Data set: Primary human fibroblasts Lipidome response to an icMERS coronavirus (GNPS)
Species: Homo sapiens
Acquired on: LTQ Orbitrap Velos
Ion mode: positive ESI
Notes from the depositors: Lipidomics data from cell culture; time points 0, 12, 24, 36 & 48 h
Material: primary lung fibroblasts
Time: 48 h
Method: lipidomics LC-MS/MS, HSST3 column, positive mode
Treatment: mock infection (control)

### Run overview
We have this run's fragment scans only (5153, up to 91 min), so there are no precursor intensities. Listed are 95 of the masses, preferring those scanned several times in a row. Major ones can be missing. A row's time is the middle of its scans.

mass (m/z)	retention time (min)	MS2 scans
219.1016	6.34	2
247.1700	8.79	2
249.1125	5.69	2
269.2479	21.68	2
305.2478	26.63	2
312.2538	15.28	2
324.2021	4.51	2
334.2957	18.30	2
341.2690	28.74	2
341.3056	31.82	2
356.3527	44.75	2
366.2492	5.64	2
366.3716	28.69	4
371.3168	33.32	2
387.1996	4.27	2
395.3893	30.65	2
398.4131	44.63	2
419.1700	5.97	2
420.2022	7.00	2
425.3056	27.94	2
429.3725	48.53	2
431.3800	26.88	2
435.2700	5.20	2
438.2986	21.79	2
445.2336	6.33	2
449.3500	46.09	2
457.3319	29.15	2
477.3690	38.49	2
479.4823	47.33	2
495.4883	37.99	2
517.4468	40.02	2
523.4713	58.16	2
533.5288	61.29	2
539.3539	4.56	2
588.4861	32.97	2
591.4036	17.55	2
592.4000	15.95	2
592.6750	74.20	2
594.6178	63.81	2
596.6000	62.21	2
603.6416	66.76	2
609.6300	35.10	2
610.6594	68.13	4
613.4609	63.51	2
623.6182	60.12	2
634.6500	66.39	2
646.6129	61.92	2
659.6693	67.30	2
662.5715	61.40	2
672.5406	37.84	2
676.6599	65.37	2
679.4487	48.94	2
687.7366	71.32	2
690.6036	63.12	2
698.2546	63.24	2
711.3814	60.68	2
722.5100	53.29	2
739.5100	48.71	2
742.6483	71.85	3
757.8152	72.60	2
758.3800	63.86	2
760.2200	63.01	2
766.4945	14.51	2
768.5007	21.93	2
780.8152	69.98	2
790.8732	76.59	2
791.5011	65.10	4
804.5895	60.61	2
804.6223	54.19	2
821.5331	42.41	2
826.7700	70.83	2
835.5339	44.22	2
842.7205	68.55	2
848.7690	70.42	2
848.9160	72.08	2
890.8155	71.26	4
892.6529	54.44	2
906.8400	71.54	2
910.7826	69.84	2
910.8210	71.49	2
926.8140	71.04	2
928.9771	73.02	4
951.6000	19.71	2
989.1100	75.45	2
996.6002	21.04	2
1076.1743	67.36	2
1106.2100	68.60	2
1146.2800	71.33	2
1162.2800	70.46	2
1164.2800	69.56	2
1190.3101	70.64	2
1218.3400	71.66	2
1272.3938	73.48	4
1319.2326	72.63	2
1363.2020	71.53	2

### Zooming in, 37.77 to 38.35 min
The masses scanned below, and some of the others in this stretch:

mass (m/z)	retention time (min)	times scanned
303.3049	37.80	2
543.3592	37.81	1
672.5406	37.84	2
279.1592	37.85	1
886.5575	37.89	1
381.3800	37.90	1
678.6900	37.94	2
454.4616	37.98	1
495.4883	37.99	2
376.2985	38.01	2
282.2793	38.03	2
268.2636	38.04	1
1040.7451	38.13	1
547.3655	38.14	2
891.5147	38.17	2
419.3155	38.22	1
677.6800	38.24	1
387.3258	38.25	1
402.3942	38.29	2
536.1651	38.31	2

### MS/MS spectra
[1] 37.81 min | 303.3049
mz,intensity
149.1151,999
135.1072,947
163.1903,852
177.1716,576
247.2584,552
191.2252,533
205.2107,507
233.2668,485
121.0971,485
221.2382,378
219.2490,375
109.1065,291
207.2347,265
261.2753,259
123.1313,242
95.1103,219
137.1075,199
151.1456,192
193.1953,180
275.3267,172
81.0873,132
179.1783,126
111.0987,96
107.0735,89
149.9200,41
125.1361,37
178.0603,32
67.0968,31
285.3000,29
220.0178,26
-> Ion formula C22H39+; adduct and structure open. A better scan would help confirm this. Some main peaks are unassigned, so the spectrum may be mixed.

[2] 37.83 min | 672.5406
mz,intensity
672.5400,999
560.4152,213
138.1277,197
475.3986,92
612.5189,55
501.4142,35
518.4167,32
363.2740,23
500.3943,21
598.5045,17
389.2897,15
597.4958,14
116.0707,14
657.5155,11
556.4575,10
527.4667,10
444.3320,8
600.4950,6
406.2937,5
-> Likely inorganic or metal-containing ion. A better scan would help confirm this.

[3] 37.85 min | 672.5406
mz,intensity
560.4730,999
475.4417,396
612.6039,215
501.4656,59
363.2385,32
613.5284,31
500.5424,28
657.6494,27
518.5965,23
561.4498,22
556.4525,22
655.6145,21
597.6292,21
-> Likely inorganic or metal-containing ion. A better scan would help confirm this.

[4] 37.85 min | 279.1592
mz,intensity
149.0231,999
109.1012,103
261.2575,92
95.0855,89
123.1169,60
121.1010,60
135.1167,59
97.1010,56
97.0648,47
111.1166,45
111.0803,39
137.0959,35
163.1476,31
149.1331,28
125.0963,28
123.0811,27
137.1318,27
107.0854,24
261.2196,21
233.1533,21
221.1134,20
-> Ion C16H23O4+, likely [M+H]+ of C16H22O4; structure open. Class: Benzene and substituted derivatives.
Candidates for C16H22O4 [M+H]+, with the chance of each:
Octyl hydrogen phthalate, CCCCCCCCOC(=O)c1ccccc1C(=O)O: 17%
Dibutyl phthalate, CCCCOC(=O)c1ccccc1C(=O)OCCCC: 6%
MEHP, CCCCC(CC)COC(=O)c1ccccc1C(=O)O: 5%
Diisobutyl phthalate, CC(C)COC(=O)c1ccccc1C(=O)OCC(C)C: 5%
other: 67%
Peaks:
95.0855 C7H11+
97.0648 C6H9O+
97.1010 C7H13+
109.1012 C8H13+
111.1166 C8H15+
121.1010 C9H13+
123.1169 C9H15+
135.1167 C10H15+
149.0231 C8H5O3+

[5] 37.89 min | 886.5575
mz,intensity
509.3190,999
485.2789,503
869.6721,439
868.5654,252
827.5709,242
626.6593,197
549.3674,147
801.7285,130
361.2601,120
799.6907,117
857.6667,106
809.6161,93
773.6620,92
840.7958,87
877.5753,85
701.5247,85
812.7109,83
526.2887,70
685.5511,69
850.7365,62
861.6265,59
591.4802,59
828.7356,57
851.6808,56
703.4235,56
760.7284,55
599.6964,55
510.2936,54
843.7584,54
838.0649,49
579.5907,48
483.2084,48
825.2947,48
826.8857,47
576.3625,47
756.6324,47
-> Tentative composition C50H81NO10P+.
Peaks:
361.2601 C19H37O6+
485.2789 C29H42O4P+
509.3190 C32H46O3P+
549.3674 C32H54O5P+

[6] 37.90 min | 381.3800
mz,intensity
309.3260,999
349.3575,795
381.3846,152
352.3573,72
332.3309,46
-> Tentative composition C24H49N2O+.
Peaks:
309.3260 C20H41N2+ (C4H8O lost)
332.3309 C23H42N+
349.3575 C23H45N2+ (CH4O lost)
352.3573 C23H46NO+ (CH3N lost)
381.3846 precursor

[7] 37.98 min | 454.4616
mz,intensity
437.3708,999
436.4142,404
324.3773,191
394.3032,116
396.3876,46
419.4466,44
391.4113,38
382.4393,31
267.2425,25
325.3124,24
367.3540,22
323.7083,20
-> Tentative composition C29H60NO2+. Some main peaks are unassigned, so the spectrum may be mixed.

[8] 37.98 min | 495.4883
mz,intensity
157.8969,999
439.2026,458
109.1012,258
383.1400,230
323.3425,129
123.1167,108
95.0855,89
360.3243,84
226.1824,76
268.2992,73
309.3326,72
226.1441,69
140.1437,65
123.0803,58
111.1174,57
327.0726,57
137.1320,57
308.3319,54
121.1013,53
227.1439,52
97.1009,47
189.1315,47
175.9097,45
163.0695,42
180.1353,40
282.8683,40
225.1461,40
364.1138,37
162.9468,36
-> Ion formula C31H63N2O2+; adduct and structure open. A better scan would help confirm this.

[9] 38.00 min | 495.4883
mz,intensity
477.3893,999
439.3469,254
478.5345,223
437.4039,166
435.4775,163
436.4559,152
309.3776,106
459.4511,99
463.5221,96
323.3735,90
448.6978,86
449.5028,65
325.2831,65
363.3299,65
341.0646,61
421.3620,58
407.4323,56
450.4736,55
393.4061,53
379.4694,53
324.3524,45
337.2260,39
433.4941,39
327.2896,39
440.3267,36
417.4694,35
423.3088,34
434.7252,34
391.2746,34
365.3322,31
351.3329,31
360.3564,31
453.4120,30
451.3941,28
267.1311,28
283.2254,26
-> Ion formula C31H63N2O2+; adduct and structure open. A better scan would help confirm this.

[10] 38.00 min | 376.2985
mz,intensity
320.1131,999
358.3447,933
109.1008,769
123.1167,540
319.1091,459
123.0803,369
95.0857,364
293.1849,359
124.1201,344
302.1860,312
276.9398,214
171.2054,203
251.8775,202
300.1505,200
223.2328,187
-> Low-mass fragments fit 123.1167 C9H15+, 109.1008 C8H13+, 95.0857 C7H11+. No formula scored well. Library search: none.

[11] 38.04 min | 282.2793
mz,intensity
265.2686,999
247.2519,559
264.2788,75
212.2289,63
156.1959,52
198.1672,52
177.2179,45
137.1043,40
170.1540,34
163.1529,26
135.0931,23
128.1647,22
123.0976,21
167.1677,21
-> Tentative composition C18H36NO+. Some main peaks are unassigned, so the spectrum may be mixed.

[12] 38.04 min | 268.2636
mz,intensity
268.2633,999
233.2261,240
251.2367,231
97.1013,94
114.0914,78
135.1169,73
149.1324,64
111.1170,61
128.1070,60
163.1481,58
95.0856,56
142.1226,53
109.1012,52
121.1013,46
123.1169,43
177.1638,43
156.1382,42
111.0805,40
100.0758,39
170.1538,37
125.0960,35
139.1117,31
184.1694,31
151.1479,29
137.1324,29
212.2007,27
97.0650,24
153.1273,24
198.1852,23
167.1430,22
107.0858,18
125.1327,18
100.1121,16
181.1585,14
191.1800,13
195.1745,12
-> A weak lead: FA 17:1 amide, C17H33NO, [M+H]+.
Peaks:
95.0856 C7H11+
97.0650 C6H9O+
97.1013 C7H13+
100.0758 C5H10NO+
100.1121 C6H14N+
107.0858 C8H11+
109.1012 C8H13+
111.0805 C7H11O+
111.1170 C8H15+
114.0914 C6H12NO+
121.1013 C9H13+
123.1169 C9H15+
125.0960 C8H13O+
125.1327 C9H17+
128.1070 C7H14NO+
135.1169 C10H15+
137.1324 C10H17+
139.1117 C9H15O+
142.1226 C8H16NO+
151.1479 C11H19+
153.1273 C10H17O+
156.1382 C9H18NO+
167.1430 C11H19O+
170.1538 C10H20NO+ (C7H14 lost)
181.1585 C12H21O+ (C5H13N lost)
184.1694 C11H22NO+ (C6H12 lost)
191.1800 C14H23+
195.1745 C13H23O+ (C4H11N lost)
198.1852 C12H24NO+ (C5H10 lost)
212.2007 C13H26NO+ (C4H8 lost)
233.2261 C17H29+ (H2O + NH3 lost)
251.2367 C17H31O+ (NH3 lost)
268.2633 precursor

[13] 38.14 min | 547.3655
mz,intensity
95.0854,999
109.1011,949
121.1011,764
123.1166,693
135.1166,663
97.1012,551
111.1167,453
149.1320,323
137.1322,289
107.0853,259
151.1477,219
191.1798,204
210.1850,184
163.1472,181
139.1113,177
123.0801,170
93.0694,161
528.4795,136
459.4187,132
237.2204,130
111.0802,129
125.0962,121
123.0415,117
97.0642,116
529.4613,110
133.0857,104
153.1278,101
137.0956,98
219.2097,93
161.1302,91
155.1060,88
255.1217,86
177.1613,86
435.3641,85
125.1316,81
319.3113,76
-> Low-mass fragments fit 151.1477 C11H19+, 149.1320 C11H17+, 137.1322 C10H17+, 135.1166 C10H15+, 125.1316 C9H17+, 123.1166 C9H15+, 121.1011 C9H13+, 111.1167 C8H15+, 109.1011 C8H13+, 107.0853 C8H11+, 97.1012 C7H13+, 95.0854 C7H11+, 93.0694 C7H9+. Formula candidates: C32H51O7+ 0.12. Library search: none.

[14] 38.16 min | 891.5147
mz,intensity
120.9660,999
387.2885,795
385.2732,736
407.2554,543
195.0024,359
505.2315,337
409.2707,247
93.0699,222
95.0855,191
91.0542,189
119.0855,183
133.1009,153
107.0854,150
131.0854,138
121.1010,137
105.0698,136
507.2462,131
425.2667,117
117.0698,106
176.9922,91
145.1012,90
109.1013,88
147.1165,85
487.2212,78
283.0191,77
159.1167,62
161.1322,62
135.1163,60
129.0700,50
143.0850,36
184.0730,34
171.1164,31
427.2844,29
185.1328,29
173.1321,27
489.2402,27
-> Tentative composition C50H77NaO10P+. Class: Glycerophospholipids.
Peaks:
91.0542 C7H7+
93.0699 C7H9+
95.0855 C7H11+
105.0698 C8H9+
107.0854 C8H11+
109.1013 C8H13+
117.0698 C9H9+
119.0855 C9H11+
121.1010 C9H13+
129.0700 C10H9+
131.0854 C10H11+
133.1009 C10H13+
135.1163 C10H15+
145.1012 C11H13+
147.1165 C11H15+
159.1167 C12H15+
161.1322 C12H17+
176.9922 C3H7NaO5P+
195.0024 C3H9NaO6P+
507.2462 C25H41NaO7P+

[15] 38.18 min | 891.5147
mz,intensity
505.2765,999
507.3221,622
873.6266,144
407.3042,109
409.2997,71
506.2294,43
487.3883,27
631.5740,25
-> Tentative composition C50H77NaO10P+. A better scan would help confirm this.

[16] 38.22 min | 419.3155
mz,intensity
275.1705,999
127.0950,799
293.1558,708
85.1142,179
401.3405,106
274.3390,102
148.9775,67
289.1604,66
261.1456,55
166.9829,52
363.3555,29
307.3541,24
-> Tentative composition C26H43O4+. A better scan would help confirm this. Some main peaks are unassigned, so the spectrum may be mixed.

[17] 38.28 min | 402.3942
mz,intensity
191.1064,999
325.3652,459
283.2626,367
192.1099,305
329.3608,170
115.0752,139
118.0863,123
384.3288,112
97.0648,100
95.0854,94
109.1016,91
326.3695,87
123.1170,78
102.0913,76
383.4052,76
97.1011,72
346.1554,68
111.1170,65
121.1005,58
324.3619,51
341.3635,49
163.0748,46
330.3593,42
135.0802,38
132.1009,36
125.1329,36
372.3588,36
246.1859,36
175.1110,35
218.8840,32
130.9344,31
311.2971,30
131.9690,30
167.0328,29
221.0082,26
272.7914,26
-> Low-mass fragments fit 123.1170 C9H15+, 118.0863 C5H12NO2+, 111.1170 C8H15+, 109.1016 C8H13+, 97.1011 C7H13+, 95.0854 C7H11+. No formula scored well. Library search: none.

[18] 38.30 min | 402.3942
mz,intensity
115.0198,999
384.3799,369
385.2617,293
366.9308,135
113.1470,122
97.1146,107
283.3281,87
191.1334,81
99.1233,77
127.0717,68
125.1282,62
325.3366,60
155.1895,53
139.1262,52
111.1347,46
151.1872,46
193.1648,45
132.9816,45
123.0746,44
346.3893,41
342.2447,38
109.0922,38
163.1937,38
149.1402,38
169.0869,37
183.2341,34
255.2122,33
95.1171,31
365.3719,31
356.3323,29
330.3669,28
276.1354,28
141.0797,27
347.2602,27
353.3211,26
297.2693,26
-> Tentative composition C24H52NO3+.

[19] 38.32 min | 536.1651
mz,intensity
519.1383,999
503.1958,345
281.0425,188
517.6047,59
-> Likely siloxane background ion. A better scan would help confirm this.

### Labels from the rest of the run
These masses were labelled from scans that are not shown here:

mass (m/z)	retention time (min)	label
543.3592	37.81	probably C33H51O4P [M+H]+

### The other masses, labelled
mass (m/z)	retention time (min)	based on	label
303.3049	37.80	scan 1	probably C22H39+ (the spectrum may be mixed)
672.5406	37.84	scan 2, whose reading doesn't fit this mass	unknown
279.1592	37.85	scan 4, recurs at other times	probably C16H22O4 [M+H]+ (perhaps background, or a peak's tail)
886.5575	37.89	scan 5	tentatively C50H81NO10P+
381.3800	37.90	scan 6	tentatively C24H49N2O+
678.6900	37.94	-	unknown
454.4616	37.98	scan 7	tentatively C29H60NO2+ (the spectrum may be mixed)
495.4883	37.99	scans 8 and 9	probably C31H63N2O2+
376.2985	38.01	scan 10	unknown
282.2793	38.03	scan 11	tentatively C18H36NO+ (the spectrum may be mixed)
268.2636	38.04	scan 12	tentatively FA 17:1 amide, C17H33NO [M+H]+, usually a lab contaminant
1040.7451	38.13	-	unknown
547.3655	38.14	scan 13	unknown
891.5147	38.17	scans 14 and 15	tentatively C50H77NaO10P+
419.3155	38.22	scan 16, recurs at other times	tentatively C26H43O4+ (the spectrum may be mixed) (perhaps background, or a peak's tail)
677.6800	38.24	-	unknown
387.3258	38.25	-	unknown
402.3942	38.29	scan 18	tentatively C24H52NO3+
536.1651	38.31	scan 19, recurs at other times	probably a siloxane background ion (perhaps background, or a peak's tail)